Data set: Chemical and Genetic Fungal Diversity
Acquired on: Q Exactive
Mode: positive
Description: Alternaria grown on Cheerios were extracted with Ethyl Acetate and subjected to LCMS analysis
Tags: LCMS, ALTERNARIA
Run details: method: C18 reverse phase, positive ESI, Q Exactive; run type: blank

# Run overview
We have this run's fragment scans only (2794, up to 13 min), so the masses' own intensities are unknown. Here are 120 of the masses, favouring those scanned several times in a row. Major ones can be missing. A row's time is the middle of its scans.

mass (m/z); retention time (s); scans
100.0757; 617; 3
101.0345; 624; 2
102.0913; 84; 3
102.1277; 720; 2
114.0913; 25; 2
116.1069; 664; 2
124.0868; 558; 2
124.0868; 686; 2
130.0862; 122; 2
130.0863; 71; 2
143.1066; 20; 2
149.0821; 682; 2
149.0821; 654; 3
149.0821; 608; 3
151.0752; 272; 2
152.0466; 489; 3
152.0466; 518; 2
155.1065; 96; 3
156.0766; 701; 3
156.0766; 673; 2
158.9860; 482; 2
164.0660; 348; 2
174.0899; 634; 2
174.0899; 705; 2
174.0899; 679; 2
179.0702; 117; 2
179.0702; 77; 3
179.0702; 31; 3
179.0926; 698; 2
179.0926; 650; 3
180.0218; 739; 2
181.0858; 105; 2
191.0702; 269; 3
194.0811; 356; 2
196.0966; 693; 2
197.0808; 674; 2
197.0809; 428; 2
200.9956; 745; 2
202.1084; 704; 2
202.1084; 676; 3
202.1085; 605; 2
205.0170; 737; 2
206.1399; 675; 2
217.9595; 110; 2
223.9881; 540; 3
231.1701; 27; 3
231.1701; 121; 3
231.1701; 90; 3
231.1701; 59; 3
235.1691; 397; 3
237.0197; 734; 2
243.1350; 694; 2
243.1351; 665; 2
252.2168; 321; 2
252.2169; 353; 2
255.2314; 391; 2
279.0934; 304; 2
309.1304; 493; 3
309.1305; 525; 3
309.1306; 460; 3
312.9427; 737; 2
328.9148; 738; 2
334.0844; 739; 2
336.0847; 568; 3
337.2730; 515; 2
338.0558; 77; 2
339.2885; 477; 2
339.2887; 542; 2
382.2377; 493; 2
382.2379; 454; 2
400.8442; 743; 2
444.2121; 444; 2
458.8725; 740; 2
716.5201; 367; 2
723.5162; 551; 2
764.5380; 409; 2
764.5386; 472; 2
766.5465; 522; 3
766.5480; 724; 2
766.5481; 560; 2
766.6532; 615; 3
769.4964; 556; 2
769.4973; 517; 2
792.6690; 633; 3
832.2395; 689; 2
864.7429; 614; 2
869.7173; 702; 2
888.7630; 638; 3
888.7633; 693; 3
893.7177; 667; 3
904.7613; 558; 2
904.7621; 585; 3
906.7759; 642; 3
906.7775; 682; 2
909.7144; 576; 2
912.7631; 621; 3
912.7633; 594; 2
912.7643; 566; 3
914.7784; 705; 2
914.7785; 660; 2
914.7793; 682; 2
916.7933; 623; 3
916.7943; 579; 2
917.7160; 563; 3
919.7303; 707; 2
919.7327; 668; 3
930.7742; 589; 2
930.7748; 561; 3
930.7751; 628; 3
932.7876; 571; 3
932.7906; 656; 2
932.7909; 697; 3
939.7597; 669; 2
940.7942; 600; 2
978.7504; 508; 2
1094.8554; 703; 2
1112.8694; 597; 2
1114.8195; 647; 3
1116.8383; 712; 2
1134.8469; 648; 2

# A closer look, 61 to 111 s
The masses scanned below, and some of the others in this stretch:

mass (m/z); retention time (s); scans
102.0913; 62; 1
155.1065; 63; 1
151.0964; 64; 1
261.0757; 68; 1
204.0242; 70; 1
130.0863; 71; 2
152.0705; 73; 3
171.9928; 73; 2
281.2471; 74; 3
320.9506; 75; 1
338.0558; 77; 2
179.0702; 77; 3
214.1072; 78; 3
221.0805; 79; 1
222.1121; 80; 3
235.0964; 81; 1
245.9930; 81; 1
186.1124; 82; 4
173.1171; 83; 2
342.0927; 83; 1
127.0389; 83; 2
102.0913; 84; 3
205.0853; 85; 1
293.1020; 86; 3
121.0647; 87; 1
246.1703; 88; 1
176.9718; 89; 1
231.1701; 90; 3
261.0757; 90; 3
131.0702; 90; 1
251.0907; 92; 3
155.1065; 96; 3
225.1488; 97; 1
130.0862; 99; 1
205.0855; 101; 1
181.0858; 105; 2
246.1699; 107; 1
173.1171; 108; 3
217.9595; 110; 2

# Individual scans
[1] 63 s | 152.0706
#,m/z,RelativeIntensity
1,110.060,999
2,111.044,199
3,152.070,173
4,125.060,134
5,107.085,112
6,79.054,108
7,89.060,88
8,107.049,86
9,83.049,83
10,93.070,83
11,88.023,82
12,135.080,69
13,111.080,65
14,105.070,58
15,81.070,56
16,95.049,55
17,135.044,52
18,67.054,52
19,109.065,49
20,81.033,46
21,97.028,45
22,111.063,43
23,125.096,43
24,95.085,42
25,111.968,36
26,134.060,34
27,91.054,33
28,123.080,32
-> Ion formula C8H10NO2+; adduct and structure open. (p = 1.00).
Peaks:
- 67.054 C5H7+ (loss of C3H3NO2)
- 79.054 C6H7+ (loss of C2H3NO2)
- 81.033 C5H5O+ (loss of C3H5NO)
- 81.070 C6H9+ (loss of C2HNO2)
- 83.049 C5H7O+ (loss of C3H3NO)
- 93.070 C7H9+ (loss of CHNO2)
- 95.049 C6H7O+ (loss of C2H3NO)
- 97.028 C5H5O2+ (loss of C3H5N)
- 107.049 C7H7O+ (loss of CH3NO)
- 109.065 C7H9O+ (loss of HNCO)
- 110.060 C6H8NO+ (loss of C2H2O)
- 111.044 C6H7O2+ (loss of C2H3N)
- 125.060 C7H9O2+ (loss of HCN)
- 135.044 C8H7O2+ (loss of NH3)
- 152.070 C8H10NO2+ (precursor)

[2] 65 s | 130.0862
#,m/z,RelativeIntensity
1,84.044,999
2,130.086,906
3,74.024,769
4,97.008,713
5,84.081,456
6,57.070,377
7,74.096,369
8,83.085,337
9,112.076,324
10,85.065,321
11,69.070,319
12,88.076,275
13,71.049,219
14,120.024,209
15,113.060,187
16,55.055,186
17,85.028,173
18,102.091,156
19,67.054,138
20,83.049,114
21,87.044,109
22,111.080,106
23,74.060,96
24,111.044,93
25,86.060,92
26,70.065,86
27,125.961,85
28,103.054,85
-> Ion formula C6H12NO2+; adduct and structure open. (p = 0.98).
Peaks:
- 55.055 C4H7+ (loss of C2H5NO2)
- 57.070 C4H9+ (loss of C2H3NO2)
- 67.054 C5H7+ (loss of CH5NO2)
- 69.070 C5H9+ (loss of CH3NO2)
- 70.065 C4H8N+ (loss of C2H4O2)
- 71.049 C4H7O+ (loss of C2H5NO)
- 74.024 C2H4NO2+ (loss of C4H8)
- 74.060 C3H8NO+ (loss of C3H4O)
- 74.096 C4H12N+ (loss of C2O2)
- 83.049 C5H7O+ (loss of CH5NO)
- 84.044 C4H6NO+ (loss of C2H6O)
- 84.081 C5H10N+ (loss of CH2O2)
- 85.028 C4H5O2+ (loss of C2H7N)
- 85.065 C5H9O+ (loss of CH3NO)
- 86.060 C4H8NO+ (loss of C2H4O)
- 87.044 C4H7O2+ (loss of C2H5N)
- 88.076 C4H10NO+ (loss of C2H2O)
- 102.091 C5H12NO+ (loss of CO)
- 112.076 C6H10NO+ (loss of H2O)
- 113.060 C6H9O2+ (loss of NH3)
- 130.086 C6H12NO2+ (precursor)

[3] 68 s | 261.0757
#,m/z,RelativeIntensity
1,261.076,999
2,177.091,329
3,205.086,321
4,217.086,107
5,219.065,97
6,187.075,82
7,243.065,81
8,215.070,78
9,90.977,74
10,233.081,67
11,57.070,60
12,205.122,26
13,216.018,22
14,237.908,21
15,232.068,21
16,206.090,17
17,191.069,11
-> C14H13O5+; most likely C14H12O5 as [M+H]+. No structure assigned. (p = 0.72).
Peaks:
- 177.091 C11H13O2+ (loss of C3O3)
- 187.075 C12H11O2+ (loss of C2H2O3)
- 205.086 C12H13O3+ (loss of C2O2)
- 215.070 C13H11O3+ (loss of CH2O2)
- 217.086 C13H13O3+ (loss of CO2)
- 219.065 C12H11O4+ (loss of C2H2O)
- 233.081 C13H13O4+ (loss of CO)
- 243.065 C14H11O4+ (loss of H2O)
- 261.076 C14H13O5+ (precursor)
Chance of each structure for C14H12O5 [M+H]+:
- COc1cc(O)c2c(=O)oc3c(c2c1)C(=O)CC3C 0.06
- 1-deoxyrubralactone, COc1cc(O)c2c(=O)oc3c(c2c1)C(C)CC3=O 0.06
- 6-hydroxy-2,3,8-trimethyl-4-oxochromene-5,7-dicarbaldehyde, Cc1oc2c(C)c(C=O)c(O)c(C=O)c2c(=O)c1C 0.04
- other 0.84

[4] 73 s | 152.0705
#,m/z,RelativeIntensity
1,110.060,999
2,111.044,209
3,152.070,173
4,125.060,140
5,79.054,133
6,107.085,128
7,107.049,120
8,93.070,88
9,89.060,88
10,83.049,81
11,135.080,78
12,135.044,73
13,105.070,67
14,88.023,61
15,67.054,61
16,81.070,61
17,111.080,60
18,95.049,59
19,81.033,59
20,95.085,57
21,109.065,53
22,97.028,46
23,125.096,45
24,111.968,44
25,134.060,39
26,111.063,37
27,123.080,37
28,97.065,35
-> Ion formula C8H10NO2+; adduct and structure open. (p = 1.00).
Peaks:
- 67.054 C5H7+ (loss of C3H3NO2)
- 79.054 C6H7+ (loss of C2H3NO2)
- 81.033 C5H5O+ (loss of C3H5NO)
- 81.070 C6H9+ (loss of C2HNO2)
- 83.049 C5H7O+ (loss of C3H3NO)
- 93.070 C7H9+ (loss of CHNO2)
- 95.049 C6H7O+ (loss of C2H3NO)
- 97.028 C5H5O2+ (loss of C3H5N)
- 107.049 C7H7O+ (loss of CH3NO)
- 109.065 C7H9O+ (loss of HNCO)
- 110.060 C6H8NO+ (loss of C2H2O)
- 111.044 C6H7O2+ (loss of C2H3N)
- 125.060 C7H9O2+ (loss of HCN)
- 135.044 C8H7O2+ (loss of NH3)
- 152.070 C8H10NO2+ (precursor)

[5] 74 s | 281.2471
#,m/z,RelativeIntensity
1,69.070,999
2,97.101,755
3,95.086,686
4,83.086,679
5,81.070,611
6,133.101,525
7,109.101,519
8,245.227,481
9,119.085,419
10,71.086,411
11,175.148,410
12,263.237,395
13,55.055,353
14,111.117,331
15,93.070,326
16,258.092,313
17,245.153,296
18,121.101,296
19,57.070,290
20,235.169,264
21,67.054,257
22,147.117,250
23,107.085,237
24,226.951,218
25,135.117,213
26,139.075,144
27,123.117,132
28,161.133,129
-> Ion formula C18H33O2+; adduct and structure open. (p = 1.00). Class: Fatty Acyls.
Peaks:
- 55.055 C4H7+
- 57.070 C4H9+
- 67.054 C5H7+
- 69.070 C5H9+
- 71.086 C5H11+
- 81.070 C6H9+
- 83.086 C6H11+
- 93.070 C7H9+
- 95.086 C7H11+
- 97.101 C7H13+
- 107.085 C8H11+
- 109.101 C8H13+
- 111.117 C8H15+
- 119.085 C9H11+
- 121.101 C9H13+
- 123.117 C9H15+
- 133.101 C10H13+
- 135.117 C10H15+
- 139.075 C8H11O2+
- 147.117 C11H15+
- 245.227 C18H29+ (loss of 2 H2O)
- 263.237 C18H31O+ (loss of H2O)

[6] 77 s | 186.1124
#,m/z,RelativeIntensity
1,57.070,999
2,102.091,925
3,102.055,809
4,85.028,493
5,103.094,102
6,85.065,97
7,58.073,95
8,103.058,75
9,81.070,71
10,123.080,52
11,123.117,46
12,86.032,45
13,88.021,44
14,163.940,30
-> Ion formula C9H16NO3+; adduct and structure open. (p = 0.99).
Peaks:
- 57.070 C4H9+
- 81.070 C6H9+
- 85.028 C4H5O2+
- 85.065 C5H9O+
- 102.055 C4H8NO2+ (loss of C5H8O)
- 102.091 C5H12NO+ (loss of C4H4O2)
- 123.080 C8H11O+ (loss of CH5NO2)

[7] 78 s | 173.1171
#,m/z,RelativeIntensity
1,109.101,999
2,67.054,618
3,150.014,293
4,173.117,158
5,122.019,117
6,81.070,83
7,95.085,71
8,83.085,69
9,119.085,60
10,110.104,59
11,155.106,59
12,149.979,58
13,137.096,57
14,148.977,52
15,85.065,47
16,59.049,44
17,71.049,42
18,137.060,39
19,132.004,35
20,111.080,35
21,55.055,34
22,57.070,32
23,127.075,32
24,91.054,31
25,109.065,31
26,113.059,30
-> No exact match. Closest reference: FA 9:2 ([M+H]+ 155.1067), shifted by +18.0106 (+H2O). Ion formula C9H17O3+. Treat the relationship as a lead only.
Peaks:
- 55.055 C4H7+
- 57.070 C4H9+
- 59.049 C3H7O+
- 67.054 C5H7+
- 71.049 C4H7O+
- 81.070 C6H9+ (loss of C3H8O3)
- 83.085 C6H11+ (loss of C3H6O3)
- 85.065 C5H9O+ (loss of C4H8O2)
- 91.054 C7H7+
- 95.085 C7H11+ (loss of C2H6O3)
- 109.065 C7H9O+
- 109.101 C8H13+ (loss of CH2O2 + H2O)
- 111.080 C7H11O+ (loss of C2H6O2)
- 113.059 C6H9O2+ (loss of C3H8O)
- 119.085 C9H11+ (loss of 3 H2O)
- 127.075 C7H11O2+ (loss of C2H6O)
- 137.096 C9H13O+ (loss of 2 H2O)
- 155.106 C9H15O2+ (loss of H2O)
- 173.117 C9H17O3+ (precursor)

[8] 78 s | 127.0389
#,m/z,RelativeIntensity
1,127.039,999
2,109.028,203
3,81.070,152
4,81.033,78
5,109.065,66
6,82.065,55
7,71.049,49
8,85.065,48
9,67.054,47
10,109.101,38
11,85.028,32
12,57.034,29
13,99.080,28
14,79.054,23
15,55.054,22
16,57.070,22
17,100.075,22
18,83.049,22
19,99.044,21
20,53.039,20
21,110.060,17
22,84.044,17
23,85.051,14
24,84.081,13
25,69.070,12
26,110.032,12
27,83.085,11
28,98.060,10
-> Ion formula C6H7O3+; adduct and structure open. (p = 1.00).
Peaks:
- 53.039 C4H5+ (loss of C2H2O3)
- 55.054 C4H7+ (loss of C2O3)
- 57.034 C3H5O+ (loss of C3H2O2)
- 71.049 C4H7O+ (loss of C2O2)
- 81.033 C5H5O+ (loss of CH2O2)
- 83.049 C5H7O+ (loss of CO2)
- 85.028 C4H5O2+ (loss of C2H2O)
- 99.044 C5H7O2+ (loss of CO)
- 109.028 C6H5O2+ (loss of H2O)
- 127.039 C6H7O3+ (precursor)

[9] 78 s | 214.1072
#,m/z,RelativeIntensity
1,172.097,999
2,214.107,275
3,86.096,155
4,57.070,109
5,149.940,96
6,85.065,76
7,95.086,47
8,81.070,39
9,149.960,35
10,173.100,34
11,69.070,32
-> Ion formula C10H16NO4+; adduct and structure open. (p = 1.00).
Peaks:
- 57.070 C4H9+
- 85.065 C5H9O+
- 86.096 C5H12N+
- 95.086 C7H11+
- 172.097 C8H14NO3+ (loss of C2H2O)
- 214.107 C10H16NO4+ (precursor)

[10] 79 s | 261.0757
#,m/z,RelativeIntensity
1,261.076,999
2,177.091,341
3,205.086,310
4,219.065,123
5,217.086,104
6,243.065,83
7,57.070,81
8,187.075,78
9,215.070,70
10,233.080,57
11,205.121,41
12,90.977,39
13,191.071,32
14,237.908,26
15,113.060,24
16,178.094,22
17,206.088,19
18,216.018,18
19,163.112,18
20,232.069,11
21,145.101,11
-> Ion formula C14H13O5+; adduct and structure open. (p = 0.99).
Peaks:
- 113.060 C6H9O2+
- 177.091 C11H13O2+ (loss of C3O3)
- 187.075 C12H11O2+ (loss of C2H2O3)
- 191.071 C11H11O3+ (loss of C3H2O2)
- 205.086 C12H13O3+ (loss of C2O2)
- 215.070 C13H11O3+ (loss of CH2O2)
- 217.086 C13H13O3+ (loss of CO2)
- 219.065 C12H11O4+ (loss of C2H2O)
- 233.080 C13H13O4+ (loss of CO)
- 243.065 C14H11O4+ (loss of H2O)
- 261.076 C14H13O5+ (precursor)

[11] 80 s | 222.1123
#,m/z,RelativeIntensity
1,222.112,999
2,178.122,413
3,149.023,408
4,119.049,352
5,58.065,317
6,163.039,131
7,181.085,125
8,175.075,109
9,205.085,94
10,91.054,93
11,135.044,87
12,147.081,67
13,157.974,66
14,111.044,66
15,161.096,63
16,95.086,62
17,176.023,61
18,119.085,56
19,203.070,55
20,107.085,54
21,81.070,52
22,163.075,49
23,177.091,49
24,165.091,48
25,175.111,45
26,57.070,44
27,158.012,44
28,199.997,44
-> Ion formula C12H16NO3+; adduct and structure open. (p = 1.00).
Peaks:
- 57.070 C4H9+
- 81.070 C6H9+
- 91.054 C7H7+
- 95.086 C7H11+
- 107.085 C8H11+
- 111.044 C6H7O2+
- 119.049 C8H7O+
- 119.085 C9H11+
- 135.044 C8H7O2+ (loss of C4H9NO)
- 147.081 C10H11O+ (loss of C2H5NO2)
- 149.023 C8H5O3+ (loss of C4H11N)
- 161.096 C11H13O+ (loss of CH3NO2)
- 163.039 C9H7O3+ (loss of C3H9N)
- 163.075 C10H11O2+ (loss of C2H5NO)
- 165.091 C10H13O2+ (loss of C2H3NO)
- 175.075 C11H11O2+ (loss of CH5NO)
- 177.091 C11H13O2+ (loss of CH3NO)
- 178.122 C11H16NO+ (loss of CO2)
- 181.085 C10H13O3+ (loss of C2H3N)
- 205.085 C12H13O3+ (loss of NH3)
- 222.112 C12H16NO3+ (precursor)

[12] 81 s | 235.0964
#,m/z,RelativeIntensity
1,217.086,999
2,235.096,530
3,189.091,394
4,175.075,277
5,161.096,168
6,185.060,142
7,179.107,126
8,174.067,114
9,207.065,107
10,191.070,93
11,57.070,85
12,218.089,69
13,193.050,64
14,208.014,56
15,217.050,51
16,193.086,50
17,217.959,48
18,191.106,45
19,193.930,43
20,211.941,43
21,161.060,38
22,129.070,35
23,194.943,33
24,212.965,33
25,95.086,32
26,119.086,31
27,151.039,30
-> C13H15O4+; most likely C13H14O4 as [M+H]+. No structure assigned. (p = 0.82).
Peaks:
- 57.070 C4H9+
- 161.096 C11H13O+ (loss of C2H2O3)
- 174.067 C11H10O2+•
- 175.075 C11H11O2+ (loss of C2H4O2)
- 179.107 C11H15O2+ (loss of C2O2)
- 185.060 C12H9O2+
- 189.091 C12H13O2+ (loss of CH2O2)
- 191.070 C11H11O3+ (loss of C2H4O)
- 191.106 C12H15O2+ (loss of CO2)
- 193.050 C10H9O4+ (loss of C3H6)
- 193.086 C11H13O3+ (loss of C2H2O)
- 207.065 C11H11O4+ (loss of C2H4)
- 217.086 C13H13O3+ (loss of H2O)
- 235.096 C13H15O4+ (precursor)

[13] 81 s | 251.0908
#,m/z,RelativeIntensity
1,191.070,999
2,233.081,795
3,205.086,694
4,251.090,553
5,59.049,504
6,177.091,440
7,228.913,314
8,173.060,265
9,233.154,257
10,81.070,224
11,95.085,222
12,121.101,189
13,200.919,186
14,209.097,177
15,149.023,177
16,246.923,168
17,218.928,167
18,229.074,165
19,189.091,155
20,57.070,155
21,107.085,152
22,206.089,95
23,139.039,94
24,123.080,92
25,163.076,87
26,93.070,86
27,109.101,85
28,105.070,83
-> C13H15O5+; most likely C13H14O5 as [M+H]+. No structure assigned. (p = 0.84).
Peaks:
- 57.070 C4H9+
- 59.049 C3H7O+
- 81.070 C6H9+
- 93.070 C7H9+
- 95.085 C7H11+
- 105.070 C8H9+
- 107.085 C8H11+
- 121.101 C9H13+
- 123.080 C8H11O+
- 139.039 C7H7O3+
- 149.023 C8H5O3+
- 163.076 C10H11O2+ (loss of C3H4O3)
- 173.060 C11H9O2+ (loss of C2H6O3)
- 177.091 C11H13O2+ (loss of C2H2O3)
- 189.091 C12H13O2+ (loss of CH2O3)
- 191.070 C11H11O3+ (loss of C2H4O2)
- 205.086 C12H13O3+ (loss of CH2O2)
- 233.081 C13H13O4+ (loss of H2O)
- 251.090 C13H15O5+ (precursor)

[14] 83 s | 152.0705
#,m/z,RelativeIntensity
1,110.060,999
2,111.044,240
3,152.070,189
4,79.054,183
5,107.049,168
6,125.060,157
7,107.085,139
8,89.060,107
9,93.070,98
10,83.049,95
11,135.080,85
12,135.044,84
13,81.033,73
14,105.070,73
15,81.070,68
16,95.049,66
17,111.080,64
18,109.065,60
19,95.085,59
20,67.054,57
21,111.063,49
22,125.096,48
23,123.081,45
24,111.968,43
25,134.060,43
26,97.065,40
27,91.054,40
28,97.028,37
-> Ion formula C8H10NO2+; adduct and structure open. (p = 1.00).
Peaks:
- 67.054 C5H7+ (loss of C3H3NO2)
- 79.054 C6H7+ (loss of C2H3NO2)
- 81.033 C5H5O+ (loss of C3H5NO)
- 81.070 C6H9+ (loss of C2HNO2)
- 83.049 C5H7O+ (loss of C3H3NO)
- 93.070 C7H9+ (loss of CHNO2)
- 95.049 C6H7O+ (loss of C2H3NO)
- 107.049 C7H7O+ (loss of CH3NO)
- 109.065 C7H9O+ (loss of HNCO)
- 110.060 C6H8NO+ (loss of C2H2O)
- 111.044 C6H7O2+ (loss of C2H3N)
- 125.060 C7H9O2+ (loss of HCN)
- 134.060 C8H8NO+ (loss of H2O)
- 135.044 C8H7O2+ (loss of NH3)
- 152.070 C8H10NO2+ (precursor)

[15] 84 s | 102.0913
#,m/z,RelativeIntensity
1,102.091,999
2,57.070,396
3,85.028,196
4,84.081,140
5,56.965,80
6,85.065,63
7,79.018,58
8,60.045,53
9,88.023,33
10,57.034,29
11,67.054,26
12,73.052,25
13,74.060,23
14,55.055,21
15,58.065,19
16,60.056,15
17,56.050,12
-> Ion formula C5H12NO+; adduct and structure open. (p = 1.00).
Peaks:
- 55.055 C4H7+ (loss of CH5NO)
- 57.034 C3H5O+ (loss of C2H7N)
- 57.070 C4H9+ (loss of CH3NO)
- 58.065 C3H8N+ (loss of C2H4O)
- 60.045 C2H6NO+ (loss of C3H6)
- 67.054 C5H7+ (loss of H2O + NH3)
- 74.060 C3H8NO+ (loss of C2H4)
- 84.081 C5H10N+ (loss of H2O)
- 85.065 C5H9O+ (loss of NH3)
- 102.091 C5H12NO+ (precursor)

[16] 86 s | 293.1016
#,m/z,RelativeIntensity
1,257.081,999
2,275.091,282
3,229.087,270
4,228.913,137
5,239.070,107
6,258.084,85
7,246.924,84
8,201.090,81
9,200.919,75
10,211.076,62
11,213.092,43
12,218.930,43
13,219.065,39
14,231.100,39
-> Formula C15H16O6, ion [M+H]+. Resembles Altenuene (O=C1OC2(C)CC(O)C(O)C=C2c2cc(OC)cc(O)c21) but not peak for peak; possibly an isomer.
Peaks:
- 201.090 C13H13O2+ (loss of C2H4O4)
- 211.076 C14H11O2+
- 213.092 C14H13O2+ (loss of CH4O4)
- 239.070 C15H11O3+ (loss of 3 H2O)
- 257.081 C15H13O4+ (loss of 2 H2O)
- 275.091 C15H15O5+ (loss of H2O)

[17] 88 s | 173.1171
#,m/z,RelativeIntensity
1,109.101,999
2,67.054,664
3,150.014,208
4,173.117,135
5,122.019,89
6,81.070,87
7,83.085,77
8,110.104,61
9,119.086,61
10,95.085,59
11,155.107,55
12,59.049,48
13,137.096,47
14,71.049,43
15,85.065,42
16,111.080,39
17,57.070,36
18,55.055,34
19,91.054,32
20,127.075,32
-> C9H17O3+; most likely C9H16O3 as [M+H]+. No structure assigned. (p = 0.94).
Peaks:
- 59.049 C3H7O+
- 67.054 C5H7+
- 71.049 C4H7O+
- 81.070 C6H9+ (loss of C3H8O3)
- 83.085 C6H11+ (loss of C3H6O3)
- 85.065 C5H9O+ (loss of C4H8O2)
- 95.085 C7H11+ (loss of C2H6O3)
- 109.101 C8H13+ (loss of CH2O2 + H2O)
- 119.086 C9H11+ (loss of 3 H2O)
- 137.096 C9H13O+ (loss of 2 H2O)
- 155.107 C9H15O2+ (loss of H2O)
- 173.117 C9H17O3+ (precursor)
Chance of each structure for C9H16O3 [M+H]+:
- FA 9:1+1O, O=CCCCCCCCC(=O)O 0.11
- other 0.89

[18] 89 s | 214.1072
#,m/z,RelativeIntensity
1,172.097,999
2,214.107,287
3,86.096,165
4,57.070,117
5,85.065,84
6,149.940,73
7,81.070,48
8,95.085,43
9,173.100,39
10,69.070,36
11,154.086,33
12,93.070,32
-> Ion formula C10H16NO4+; adduct and structure open. (p = 1.00).
Peaks:
- 57.070 C4H9+
- 81.070 C6H9+
- 85.065 C5H9O+
- 86.096 C5H12N+
- 95.085 C7H11+
- 172.097 C8H14NO3+ (loss of C2H2O)
- 214.107 C10H16NO4+ (precursor)

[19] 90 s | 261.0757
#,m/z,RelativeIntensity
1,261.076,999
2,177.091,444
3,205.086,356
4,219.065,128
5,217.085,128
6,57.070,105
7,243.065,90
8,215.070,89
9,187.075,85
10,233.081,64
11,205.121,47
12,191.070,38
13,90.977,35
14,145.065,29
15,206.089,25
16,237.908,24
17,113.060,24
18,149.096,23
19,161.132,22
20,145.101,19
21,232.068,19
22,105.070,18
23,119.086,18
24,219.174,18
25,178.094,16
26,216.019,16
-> Ion formula C14H13O5+; adduct and structure open. (p = 0.99).
Peaks:
- 105.070 C8H9+
- 113.060 C6H9O2+
- 145.065 C10H9O+
- 145.101 C11H13+
- 177.091 C11H13O2+ (loss of C3O3)
- 187.075 C12H11O2+ (loss of C2H2O3)
- 191.070 C11H11O3+ (loss of C3H2O2)
- 205.086 C12H13O3+ (loss of C2O2)
- 215.070 C13H11O3+ (loss of CH2O2)
- 217.085 C13H13O3+ (loss of CO2)
- 219.065 C12H11O4+ (loss of C2H2O)
- 233.081 C13H13O4+ (loss of CO)
- 243.065 C14H11O4+ (loss of H2O)
- 261.076 C14H13O5+ (precursor)

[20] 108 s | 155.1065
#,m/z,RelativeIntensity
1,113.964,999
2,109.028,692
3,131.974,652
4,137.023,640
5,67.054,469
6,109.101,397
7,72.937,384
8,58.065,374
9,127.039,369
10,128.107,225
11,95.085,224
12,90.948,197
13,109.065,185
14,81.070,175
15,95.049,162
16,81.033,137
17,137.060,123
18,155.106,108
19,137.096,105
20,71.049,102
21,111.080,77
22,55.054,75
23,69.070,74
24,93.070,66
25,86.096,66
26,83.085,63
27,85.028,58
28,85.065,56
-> Ion formula probably C9H15O2+. Some main peaks are unassigned, so the spectrum may be mixed.

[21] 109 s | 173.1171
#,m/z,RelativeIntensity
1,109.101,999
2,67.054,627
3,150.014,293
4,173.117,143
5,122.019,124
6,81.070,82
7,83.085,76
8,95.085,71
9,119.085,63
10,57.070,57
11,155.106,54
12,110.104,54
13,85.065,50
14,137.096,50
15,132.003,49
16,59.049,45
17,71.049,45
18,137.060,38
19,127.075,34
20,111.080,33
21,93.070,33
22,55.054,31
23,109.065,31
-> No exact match. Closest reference: FA 9:2 ([M+H]+ 155.1067), shifted by +18.0106 (+H2O). Ion formula C9H17O3+. Treat the relationship as a lead only.
Peaks:
- 55.054 C4H7+
- 57.070 C4H9+
- 59.049 C3H7O+
- 67.054 C5H7+
- 71.049 C4H7O+
- 81.070 C6H9+ (loss of C3H8O3)
- 83.085 C6H11+ (loss of C3H6O3)
- 85.065 C5H9O+ (loss of C4H8O2)
- 93.070 C7H9+
- 95.085 C7H11+ (loss of C2H6O3)
- 109.065 C7H9O+
- 109.101 C8H13+ (loss of CH2O2 + H2O)
- 111.080 C7H11O+ (loss of C2H6O2)
- 119.085 C9H11+ (loss of 3 H2O)
- 127.075 C7H11O2+ (loss of C2H6O)
- 137.096 C9H13O+ (loss of 2 H2O)
- 155.106 C9H15O2+ (loss of H2O)
- 173.117 C9H17O3+ (precursor)

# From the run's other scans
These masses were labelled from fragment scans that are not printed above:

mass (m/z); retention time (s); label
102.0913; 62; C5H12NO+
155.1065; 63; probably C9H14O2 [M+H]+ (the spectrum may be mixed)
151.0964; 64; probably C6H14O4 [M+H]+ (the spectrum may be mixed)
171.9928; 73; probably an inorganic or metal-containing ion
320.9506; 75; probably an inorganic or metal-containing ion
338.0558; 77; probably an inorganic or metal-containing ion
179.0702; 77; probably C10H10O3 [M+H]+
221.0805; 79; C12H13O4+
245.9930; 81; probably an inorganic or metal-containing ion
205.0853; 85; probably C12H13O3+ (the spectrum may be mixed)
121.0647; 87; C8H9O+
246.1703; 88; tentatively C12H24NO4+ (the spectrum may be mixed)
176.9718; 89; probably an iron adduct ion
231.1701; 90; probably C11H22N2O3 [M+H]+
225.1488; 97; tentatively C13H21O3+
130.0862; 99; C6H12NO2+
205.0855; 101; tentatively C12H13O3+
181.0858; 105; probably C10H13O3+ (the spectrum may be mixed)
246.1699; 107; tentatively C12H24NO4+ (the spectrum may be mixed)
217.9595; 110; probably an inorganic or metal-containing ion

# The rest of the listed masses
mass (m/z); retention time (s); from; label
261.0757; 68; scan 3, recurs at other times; probably C14H12O5 [M+H]+ (perhaps background, or a peak's tail)
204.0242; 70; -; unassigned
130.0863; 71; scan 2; C6H12NO2+
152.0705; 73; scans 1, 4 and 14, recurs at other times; C8H10NO2+ (perhaps background, or a peak's tail)
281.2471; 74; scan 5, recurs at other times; C18H33O2+ (perhaps background, or a peak's tail)
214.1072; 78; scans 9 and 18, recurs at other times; C10H16NO4+ (perhaps background, or a peak's tail)
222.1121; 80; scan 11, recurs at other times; C12H16NO3+ (perhaps background, or a peak's tail)
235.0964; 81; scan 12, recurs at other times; probably C13H14O4 [M+H]+ (perhaps background, or a peak's tail)
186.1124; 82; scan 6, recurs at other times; C9H16NO3+ (perhaps background, or a peak's tail)
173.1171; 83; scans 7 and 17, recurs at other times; probably C9H16O3 [M+H]+ (perhaps background, or a peak's tail)
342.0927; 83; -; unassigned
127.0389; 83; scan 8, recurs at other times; C6H7O3+ (perhaps background, or a peak's tail)
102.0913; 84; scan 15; C5H12NO+
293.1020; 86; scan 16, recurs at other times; tentatively Altenuene or an isomer, C15H16O6 [M+H]+ (perhaps background, or a peak's tail)
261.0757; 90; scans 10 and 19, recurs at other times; C14H13O5+ (perhaps background, or a peak's tail)
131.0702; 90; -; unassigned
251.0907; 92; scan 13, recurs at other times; probably C13H14O5 [M+H]+ (perhaps background, or a peak's tail)
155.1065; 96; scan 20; tentatively C9H15O2+ (the spectrum may be mixed)
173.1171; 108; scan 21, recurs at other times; C9H17O3+ (perhaps background, or a peak's tail)